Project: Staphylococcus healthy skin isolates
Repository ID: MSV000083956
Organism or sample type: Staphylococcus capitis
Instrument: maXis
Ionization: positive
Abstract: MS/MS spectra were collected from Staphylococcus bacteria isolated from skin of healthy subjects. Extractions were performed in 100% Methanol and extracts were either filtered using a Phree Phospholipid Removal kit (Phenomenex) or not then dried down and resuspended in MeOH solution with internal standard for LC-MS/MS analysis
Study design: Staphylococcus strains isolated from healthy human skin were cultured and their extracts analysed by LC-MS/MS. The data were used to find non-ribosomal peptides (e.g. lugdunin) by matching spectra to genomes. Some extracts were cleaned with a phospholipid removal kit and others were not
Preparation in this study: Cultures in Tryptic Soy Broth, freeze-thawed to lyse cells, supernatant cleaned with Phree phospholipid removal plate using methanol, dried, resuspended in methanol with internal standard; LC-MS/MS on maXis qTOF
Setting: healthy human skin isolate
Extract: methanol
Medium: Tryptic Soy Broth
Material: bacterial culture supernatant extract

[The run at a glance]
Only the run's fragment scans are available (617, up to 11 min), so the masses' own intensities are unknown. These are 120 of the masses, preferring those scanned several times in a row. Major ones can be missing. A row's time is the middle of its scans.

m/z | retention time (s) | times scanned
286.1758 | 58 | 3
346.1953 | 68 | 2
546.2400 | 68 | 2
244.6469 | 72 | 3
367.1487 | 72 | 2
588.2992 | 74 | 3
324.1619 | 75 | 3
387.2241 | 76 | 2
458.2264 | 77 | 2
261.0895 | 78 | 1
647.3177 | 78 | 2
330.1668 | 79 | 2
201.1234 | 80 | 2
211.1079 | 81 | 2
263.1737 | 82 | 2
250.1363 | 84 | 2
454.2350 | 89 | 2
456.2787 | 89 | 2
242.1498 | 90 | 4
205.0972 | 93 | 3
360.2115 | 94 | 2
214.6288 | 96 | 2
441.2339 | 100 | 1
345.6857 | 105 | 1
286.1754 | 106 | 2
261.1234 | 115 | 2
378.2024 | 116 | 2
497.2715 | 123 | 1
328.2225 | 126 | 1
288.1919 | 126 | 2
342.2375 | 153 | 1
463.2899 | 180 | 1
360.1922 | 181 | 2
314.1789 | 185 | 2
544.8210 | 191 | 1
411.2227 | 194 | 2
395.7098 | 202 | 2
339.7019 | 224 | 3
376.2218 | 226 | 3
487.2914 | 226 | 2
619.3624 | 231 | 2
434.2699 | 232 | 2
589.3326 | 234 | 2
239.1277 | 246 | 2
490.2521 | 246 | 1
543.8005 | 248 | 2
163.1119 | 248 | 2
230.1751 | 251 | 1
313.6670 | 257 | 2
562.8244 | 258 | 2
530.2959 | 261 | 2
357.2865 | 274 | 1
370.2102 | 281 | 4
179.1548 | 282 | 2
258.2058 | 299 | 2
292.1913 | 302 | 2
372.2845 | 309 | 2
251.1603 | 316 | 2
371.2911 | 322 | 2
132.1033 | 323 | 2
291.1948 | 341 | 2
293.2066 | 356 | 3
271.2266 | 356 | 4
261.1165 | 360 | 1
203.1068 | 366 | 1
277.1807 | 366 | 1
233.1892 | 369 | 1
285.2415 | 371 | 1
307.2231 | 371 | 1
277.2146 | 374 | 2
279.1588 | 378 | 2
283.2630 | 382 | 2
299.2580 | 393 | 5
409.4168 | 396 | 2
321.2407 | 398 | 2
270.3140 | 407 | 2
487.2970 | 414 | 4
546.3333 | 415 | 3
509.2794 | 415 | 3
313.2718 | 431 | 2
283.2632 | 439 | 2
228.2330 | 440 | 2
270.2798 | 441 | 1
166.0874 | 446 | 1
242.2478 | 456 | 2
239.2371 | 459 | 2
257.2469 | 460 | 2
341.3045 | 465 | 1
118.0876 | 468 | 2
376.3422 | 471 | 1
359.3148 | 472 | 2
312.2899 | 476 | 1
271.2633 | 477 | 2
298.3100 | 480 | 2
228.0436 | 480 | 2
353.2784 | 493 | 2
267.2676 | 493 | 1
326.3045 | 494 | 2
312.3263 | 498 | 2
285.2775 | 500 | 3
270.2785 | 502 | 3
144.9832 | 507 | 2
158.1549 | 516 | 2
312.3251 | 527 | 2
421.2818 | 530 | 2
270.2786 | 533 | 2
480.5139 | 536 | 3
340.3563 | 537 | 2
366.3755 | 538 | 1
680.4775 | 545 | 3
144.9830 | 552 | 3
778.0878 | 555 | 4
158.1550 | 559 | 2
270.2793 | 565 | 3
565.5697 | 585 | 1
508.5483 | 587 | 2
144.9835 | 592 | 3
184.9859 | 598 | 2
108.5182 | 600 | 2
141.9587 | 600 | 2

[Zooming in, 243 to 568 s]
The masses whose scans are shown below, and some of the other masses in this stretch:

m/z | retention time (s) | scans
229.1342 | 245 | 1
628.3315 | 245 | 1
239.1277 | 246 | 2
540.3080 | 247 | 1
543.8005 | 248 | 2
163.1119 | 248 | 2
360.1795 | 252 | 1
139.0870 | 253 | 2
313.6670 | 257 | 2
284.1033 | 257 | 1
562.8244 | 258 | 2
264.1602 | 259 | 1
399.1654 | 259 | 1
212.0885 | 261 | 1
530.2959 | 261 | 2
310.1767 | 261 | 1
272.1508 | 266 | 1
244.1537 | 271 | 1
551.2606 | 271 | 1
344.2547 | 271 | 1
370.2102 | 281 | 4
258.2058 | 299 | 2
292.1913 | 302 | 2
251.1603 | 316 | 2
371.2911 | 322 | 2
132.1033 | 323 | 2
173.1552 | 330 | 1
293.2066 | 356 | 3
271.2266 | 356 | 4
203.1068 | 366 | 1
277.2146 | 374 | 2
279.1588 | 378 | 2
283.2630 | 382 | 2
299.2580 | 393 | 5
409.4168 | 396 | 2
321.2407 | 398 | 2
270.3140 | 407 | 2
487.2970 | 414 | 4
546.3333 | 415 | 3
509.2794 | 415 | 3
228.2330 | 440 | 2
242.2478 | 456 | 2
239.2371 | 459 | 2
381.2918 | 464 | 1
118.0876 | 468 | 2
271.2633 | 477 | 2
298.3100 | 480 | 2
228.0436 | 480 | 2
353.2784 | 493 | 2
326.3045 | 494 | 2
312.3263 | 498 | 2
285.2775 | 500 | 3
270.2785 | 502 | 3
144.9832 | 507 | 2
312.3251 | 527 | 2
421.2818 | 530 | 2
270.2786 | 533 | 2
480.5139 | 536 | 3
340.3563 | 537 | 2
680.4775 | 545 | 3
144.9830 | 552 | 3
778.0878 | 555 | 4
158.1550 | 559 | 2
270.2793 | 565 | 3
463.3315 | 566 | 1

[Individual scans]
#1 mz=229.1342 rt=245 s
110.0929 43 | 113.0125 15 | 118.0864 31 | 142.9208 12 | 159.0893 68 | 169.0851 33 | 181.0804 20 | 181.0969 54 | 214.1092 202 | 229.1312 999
The ion is C14H17N2O+. This scan alone may not settle the call.

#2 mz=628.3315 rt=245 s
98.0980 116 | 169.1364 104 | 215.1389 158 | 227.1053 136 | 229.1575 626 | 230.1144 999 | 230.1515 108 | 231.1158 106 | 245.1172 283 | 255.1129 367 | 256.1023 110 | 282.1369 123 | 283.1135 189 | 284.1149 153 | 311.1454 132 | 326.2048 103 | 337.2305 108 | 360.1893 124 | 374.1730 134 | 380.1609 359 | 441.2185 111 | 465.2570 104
Low-mass fragments fit 98.0980 C6H12N+.

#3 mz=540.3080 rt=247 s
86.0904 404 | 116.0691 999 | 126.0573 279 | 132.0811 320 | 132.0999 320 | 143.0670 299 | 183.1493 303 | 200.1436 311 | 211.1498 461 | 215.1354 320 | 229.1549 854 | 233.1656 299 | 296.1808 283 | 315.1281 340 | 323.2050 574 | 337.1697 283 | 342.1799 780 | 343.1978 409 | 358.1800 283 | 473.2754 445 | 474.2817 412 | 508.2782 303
Mass differences fit CH4O to 508.2782. Low-mass fragments fit 116.0691 C5H10NO2+.

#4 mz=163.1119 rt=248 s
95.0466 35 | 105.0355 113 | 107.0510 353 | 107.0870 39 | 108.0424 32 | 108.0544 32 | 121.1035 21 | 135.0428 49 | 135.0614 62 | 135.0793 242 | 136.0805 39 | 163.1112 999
The ion is C11H15O+. This scan alone may not settle the call.

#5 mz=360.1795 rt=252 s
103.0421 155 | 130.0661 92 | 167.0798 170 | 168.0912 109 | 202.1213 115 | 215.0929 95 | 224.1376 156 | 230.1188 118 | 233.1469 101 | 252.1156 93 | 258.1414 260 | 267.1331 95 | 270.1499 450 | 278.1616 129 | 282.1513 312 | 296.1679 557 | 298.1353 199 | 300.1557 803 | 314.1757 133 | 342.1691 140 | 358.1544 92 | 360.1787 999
Best ion formula, uncertain: C20H26NO5+.
Annotated peaks: 130.0661 = C9H8N+ | 202.1213 = C13H16NO+ (loss of C7H10O4) | 215.0929 = C10H15O5+ (loss of C10H11N) | 230.1188 = C14H16NO2+ (loss of C6H10O3) | 270.1499 = C17H20NO2+ (loss of C3H6O3) | 282.1513 = C18H20NO2+ (loss of C2H6O3) | 300.1557 = C18H22NO3+ (loss of C2H4O2) | 314.1757 = C19H24NO3+ (loss of CH2O2) | 342.1691 = C20H24NO4+ (loss of H2O) | 360.1787 = C20H26NO5+ (precursor)

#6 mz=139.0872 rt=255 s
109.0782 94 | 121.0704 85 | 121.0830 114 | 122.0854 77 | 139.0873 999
The ion is C7H11N2O+. This scan alone may not settle the call.

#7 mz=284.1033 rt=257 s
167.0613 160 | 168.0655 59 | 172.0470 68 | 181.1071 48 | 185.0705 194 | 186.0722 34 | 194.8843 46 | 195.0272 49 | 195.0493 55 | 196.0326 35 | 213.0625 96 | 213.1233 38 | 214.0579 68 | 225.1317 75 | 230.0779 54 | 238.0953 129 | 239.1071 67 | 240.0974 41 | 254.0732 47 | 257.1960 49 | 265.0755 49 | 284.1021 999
Best ion formula, uncertain: C15H14N3O3+.

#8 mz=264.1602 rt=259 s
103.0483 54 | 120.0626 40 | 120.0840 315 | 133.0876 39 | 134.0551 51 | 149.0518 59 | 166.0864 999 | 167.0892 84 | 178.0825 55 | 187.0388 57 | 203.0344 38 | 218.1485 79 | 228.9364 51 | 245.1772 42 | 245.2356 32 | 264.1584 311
Likely formula C15H21NO3 ([M+H]+, ion C15H22NO3+). This scan alone may not settle the call.
Annotated peaks: 166.0864 = C9H12NO2+ (loss of C6H10O) | 264.1584 = C15H22NO3+ (precursor)
Candidates for C15H21NO3 [M+H]+, with the chance of each: Phe-C6:0, CCCCCC(=O)NC(Cc1ccccc1)C(=O)O, p=42% | 2-(4-methylpentanoylamino)-3-phenylpropanoic acid, CC(C)CCC(=O)NC(Cc1ccccc1)C(=O)O, p=19% | other, p=39%

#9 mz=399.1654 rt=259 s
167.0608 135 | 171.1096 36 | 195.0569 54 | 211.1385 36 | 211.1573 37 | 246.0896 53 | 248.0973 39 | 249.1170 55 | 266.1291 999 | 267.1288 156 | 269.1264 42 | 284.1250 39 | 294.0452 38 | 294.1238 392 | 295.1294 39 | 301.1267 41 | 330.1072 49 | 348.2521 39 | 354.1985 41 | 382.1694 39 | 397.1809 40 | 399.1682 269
Likely formula C20H22N4O5 ([M+H]+, ion C20H23N4O5+).
Annotated peaks: 167.0608 = C11H7N2+ | 195.0569 = C12H7N2O+ | 249.1170 = C8H17N4O5+ (loss of C12H6) | 266.1291 = C16H16N3O+ (loss of C4H7NO4) | 294.1238 = C17H16N3O2+ (loss of C3H7NO3) | 301.1267 = C15H17N4O3+ (loss of C5H6O2) | 330.1072 = C16H16N3O5+ (loss of C4H7N) | 399.1682 = C20H23N4O5+ (precursor)
Candidates for C20H22N4O5 [M+H]+, with the chance of each: CC(C)C(NC(=O)c1cc2c(cn1)[nH]c1ccccc12)C(=O)NC(CO)C(=O)O (in silico), p=22% | other, p=78%

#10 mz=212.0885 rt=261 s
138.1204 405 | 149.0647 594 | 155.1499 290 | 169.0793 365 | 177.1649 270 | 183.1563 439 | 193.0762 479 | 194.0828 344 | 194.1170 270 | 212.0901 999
Best ion formula, uncertain: C13H11N2O+. The selected precursor is its M+1 isotope peak.

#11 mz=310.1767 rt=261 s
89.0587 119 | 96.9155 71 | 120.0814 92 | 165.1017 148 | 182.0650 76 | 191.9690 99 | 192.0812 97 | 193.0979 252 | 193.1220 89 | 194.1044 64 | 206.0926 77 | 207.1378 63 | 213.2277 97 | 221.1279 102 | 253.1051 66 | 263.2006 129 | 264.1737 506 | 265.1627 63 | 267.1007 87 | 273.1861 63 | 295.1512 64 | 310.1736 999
Mass differences fit CH2O2 to 264.1737. Low-mass fragments fit 89.0587 C4H9O2+. Ranked ion formulas (unconfirmed): C13H29NO5P+ 0.16.

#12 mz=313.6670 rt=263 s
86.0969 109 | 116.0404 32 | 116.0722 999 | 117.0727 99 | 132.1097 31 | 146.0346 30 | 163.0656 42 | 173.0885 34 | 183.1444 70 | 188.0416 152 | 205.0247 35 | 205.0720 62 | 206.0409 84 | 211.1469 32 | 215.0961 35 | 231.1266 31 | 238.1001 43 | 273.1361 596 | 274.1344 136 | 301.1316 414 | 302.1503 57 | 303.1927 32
Low-mass fragments fit 86.0969 C5H12N+.

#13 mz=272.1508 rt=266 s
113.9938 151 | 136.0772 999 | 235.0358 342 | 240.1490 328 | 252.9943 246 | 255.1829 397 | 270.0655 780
Best ion formula, uncertain: C13H22NO5+. This scan alone may not settle the call.

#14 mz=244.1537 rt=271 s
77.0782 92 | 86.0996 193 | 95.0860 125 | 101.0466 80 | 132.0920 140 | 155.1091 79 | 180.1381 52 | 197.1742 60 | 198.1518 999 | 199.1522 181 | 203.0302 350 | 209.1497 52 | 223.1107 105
Best ion formula, uncertain: C12H22NO4+.

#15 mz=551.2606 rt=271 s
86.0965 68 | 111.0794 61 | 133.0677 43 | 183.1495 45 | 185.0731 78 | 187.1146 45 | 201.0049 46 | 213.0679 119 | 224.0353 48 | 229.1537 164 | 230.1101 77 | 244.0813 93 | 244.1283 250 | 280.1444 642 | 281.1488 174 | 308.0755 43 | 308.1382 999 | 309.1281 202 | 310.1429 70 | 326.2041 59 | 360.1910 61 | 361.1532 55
Likely formula C28H34N6O6 ([M+H]+, ion C28H35N6O6+). This scan alone may not settle the call.
Annotated peaks: 86.0965 = C5H12N+ | 111.0794 = C7H11O+ | 183.1495 = C10H19N2O+ | 229.1537 = C11H21N2O3+ | 244.1283 = C10H18N3O4+ | 280.1444 = C17H18N3O+ | 308.0755 = C15H10N5O3+

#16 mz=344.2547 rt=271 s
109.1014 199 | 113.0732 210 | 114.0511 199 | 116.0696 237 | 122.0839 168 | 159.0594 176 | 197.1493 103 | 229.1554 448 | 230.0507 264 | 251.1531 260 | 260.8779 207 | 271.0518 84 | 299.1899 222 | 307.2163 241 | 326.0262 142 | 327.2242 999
Ranked ion formulas (unconfirmed): C17H34N3O4+ 0.61. Top candidate: [M+H]+ of C17H33N3O4. Under C17H34N3O4+: fragment formulas: 327.2242 C17H31N2O4+, 229.1554 C11H21N2O3+, 116.0696 C5H10NO2+, 109.1014 C8H13+.

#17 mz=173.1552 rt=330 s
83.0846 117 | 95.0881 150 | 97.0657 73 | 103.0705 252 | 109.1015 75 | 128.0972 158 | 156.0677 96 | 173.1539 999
Best ion formula, uncertain: C10H21O2+. This scan alone may not settle the call.

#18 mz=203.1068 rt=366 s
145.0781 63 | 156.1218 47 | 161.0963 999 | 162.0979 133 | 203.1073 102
The ion is C13H15O2+.
Annotated peaks: 161.0963 = C11H13O+ (loss of C2H2O) | 203.1073 = C13H15O2+ (precursor)

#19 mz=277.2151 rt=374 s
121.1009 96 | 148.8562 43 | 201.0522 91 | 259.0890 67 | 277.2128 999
Best ion formula, uncertain: C18H29O2+.

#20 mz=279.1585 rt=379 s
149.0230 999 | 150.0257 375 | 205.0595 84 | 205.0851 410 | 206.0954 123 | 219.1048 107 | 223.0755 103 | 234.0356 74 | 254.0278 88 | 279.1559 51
Likely formula C16H22O4 ([M+H]+, ion C16H23O4+). Class: Benzene and substituted derivatives.
Annotated peaks: 149.0230 = C8H5O3+ (loss of C8H18O) | 205.0851 = C12H13O3+ (loss of C4H10O) | 279.1559 = C16H23O4+ (precursor)

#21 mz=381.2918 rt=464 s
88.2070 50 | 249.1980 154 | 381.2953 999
Best ion formula, uncertain: C21H42NaO4+. Another ion of the same compound would help confirm this.

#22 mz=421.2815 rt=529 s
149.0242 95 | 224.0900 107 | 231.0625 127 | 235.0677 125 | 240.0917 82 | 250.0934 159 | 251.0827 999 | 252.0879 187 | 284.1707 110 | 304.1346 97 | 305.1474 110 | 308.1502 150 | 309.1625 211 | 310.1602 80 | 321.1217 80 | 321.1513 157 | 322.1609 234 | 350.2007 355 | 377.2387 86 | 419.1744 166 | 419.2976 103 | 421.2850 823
Best ion formula, uncertain: C27H37N2O2+.
Annotated peaks: 251.0827 = C15H11N2O2+ (loss of C12H26) | 309.1625 = C19H21N2O2+ (loss of C8H16) | 421.2850 = C27H37N2O2+ (precursor)
Candidates for C27H36N2O2 [M+H]+, with the chance of each: 1-(2-ethylhexylamino)-4-(pentylamino)anthracene-9,10-dione, CCCCCNc1ccc(NCC(CC)CCCC)c2c1C(=O)c1ccccc1C2=O, p=17% | CCCCC(CC)CNc1ccc(NCCC(C)C)c2c1C(=O)c1ccccc1C2=O, p=12% | other, p=71%

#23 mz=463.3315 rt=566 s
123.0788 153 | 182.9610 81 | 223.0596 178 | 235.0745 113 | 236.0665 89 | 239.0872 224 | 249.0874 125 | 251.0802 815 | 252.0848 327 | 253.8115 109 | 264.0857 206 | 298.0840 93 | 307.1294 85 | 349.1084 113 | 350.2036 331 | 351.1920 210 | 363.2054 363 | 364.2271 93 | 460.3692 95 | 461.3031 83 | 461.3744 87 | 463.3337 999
Best ion formula, uncertain: C30H43N2O2+.

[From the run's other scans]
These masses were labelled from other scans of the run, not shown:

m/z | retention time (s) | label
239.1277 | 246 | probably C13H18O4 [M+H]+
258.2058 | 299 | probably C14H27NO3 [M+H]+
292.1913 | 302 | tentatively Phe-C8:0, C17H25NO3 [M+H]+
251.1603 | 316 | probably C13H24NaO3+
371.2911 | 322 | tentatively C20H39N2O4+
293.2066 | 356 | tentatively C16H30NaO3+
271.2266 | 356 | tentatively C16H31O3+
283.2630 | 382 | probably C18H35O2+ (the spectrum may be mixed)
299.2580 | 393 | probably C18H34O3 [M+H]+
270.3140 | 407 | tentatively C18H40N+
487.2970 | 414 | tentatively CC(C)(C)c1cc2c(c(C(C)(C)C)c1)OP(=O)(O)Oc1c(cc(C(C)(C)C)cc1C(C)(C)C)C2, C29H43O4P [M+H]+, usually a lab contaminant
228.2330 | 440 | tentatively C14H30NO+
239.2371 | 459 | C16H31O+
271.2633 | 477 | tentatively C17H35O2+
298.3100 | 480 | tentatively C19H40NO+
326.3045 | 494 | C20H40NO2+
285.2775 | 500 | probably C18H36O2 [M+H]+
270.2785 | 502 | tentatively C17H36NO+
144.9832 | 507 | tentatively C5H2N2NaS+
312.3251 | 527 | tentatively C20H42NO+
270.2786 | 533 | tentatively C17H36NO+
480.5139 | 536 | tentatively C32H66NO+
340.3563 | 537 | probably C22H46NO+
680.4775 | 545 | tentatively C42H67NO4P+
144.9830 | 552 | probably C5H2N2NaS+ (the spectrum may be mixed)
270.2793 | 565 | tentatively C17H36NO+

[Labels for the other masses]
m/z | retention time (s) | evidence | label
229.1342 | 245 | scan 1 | probably C14H17N2O+
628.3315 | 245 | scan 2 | not assigned
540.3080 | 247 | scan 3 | not assigned
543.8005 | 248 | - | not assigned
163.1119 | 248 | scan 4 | probably C11H15O+
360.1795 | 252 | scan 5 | tentatively C20H26NO5+
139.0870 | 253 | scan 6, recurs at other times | probably C7H11N2O+ (perhaps background, or a peak's tail)
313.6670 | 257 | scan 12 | not assigned
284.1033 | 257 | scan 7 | tentatively C15H14N3O3+
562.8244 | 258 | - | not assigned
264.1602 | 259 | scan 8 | probably C15H21NO3 [M+H]+
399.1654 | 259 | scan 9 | probably C20H22N4O5 [M+H]+
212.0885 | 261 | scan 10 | perhaps an isotope peak of C13H11N2O+
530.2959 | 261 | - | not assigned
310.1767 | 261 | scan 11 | not assigned
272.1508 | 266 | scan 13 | tentatively C13H22NO5+
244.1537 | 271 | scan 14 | tentatively C12H22NO4+
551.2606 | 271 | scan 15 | probably C28H34N6O6 [M+H]+
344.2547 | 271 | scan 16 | not assigned
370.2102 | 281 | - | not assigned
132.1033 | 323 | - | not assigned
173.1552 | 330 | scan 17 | tentatively C10H21O2+
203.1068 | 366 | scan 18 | C13H15O2+
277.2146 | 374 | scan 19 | tentatively C18H29O2+
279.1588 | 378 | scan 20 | probably C16H22O4 [M+H]+
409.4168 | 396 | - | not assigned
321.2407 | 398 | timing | probably [M+Na]+ of the molecule that gives 299.2580 (C18H34O3)
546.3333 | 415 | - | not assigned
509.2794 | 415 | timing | probably [M+Na]+ of the molecule that gives 487.2970 (C29H43O4P), usually a lab contaminant
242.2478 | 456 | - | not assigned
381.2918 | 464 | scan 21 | tentatively C21H42NaO4+
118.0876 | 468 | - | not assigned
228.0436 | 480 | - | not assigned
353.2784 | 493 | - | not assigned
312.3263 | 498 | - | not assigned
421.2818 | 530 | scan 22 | tentatively C27H37N2O2+
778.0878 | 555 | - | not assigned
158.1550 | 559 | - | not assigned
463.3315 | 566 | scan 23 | tentatively C30H43N2O2+

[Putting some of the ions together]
- At 393 s, 2 masses probably come from one molecule, C18H34O3: 299.2580 [M+H]+ and 321.2407 [M+Na]+.
- At 414 s, 2 masses probably come from one molecule, tentatively CC(C)(C)c1cc2c(c(C(C)(C)C)c1)OP(=O)(O)Oc1c(cc(C(C)(C)C)cc1C(C)(C)C)C2 (C29H43O4P), usually a lab contaminant: 487.2970 [M+H]+ and 509.2794 [M+Na]+.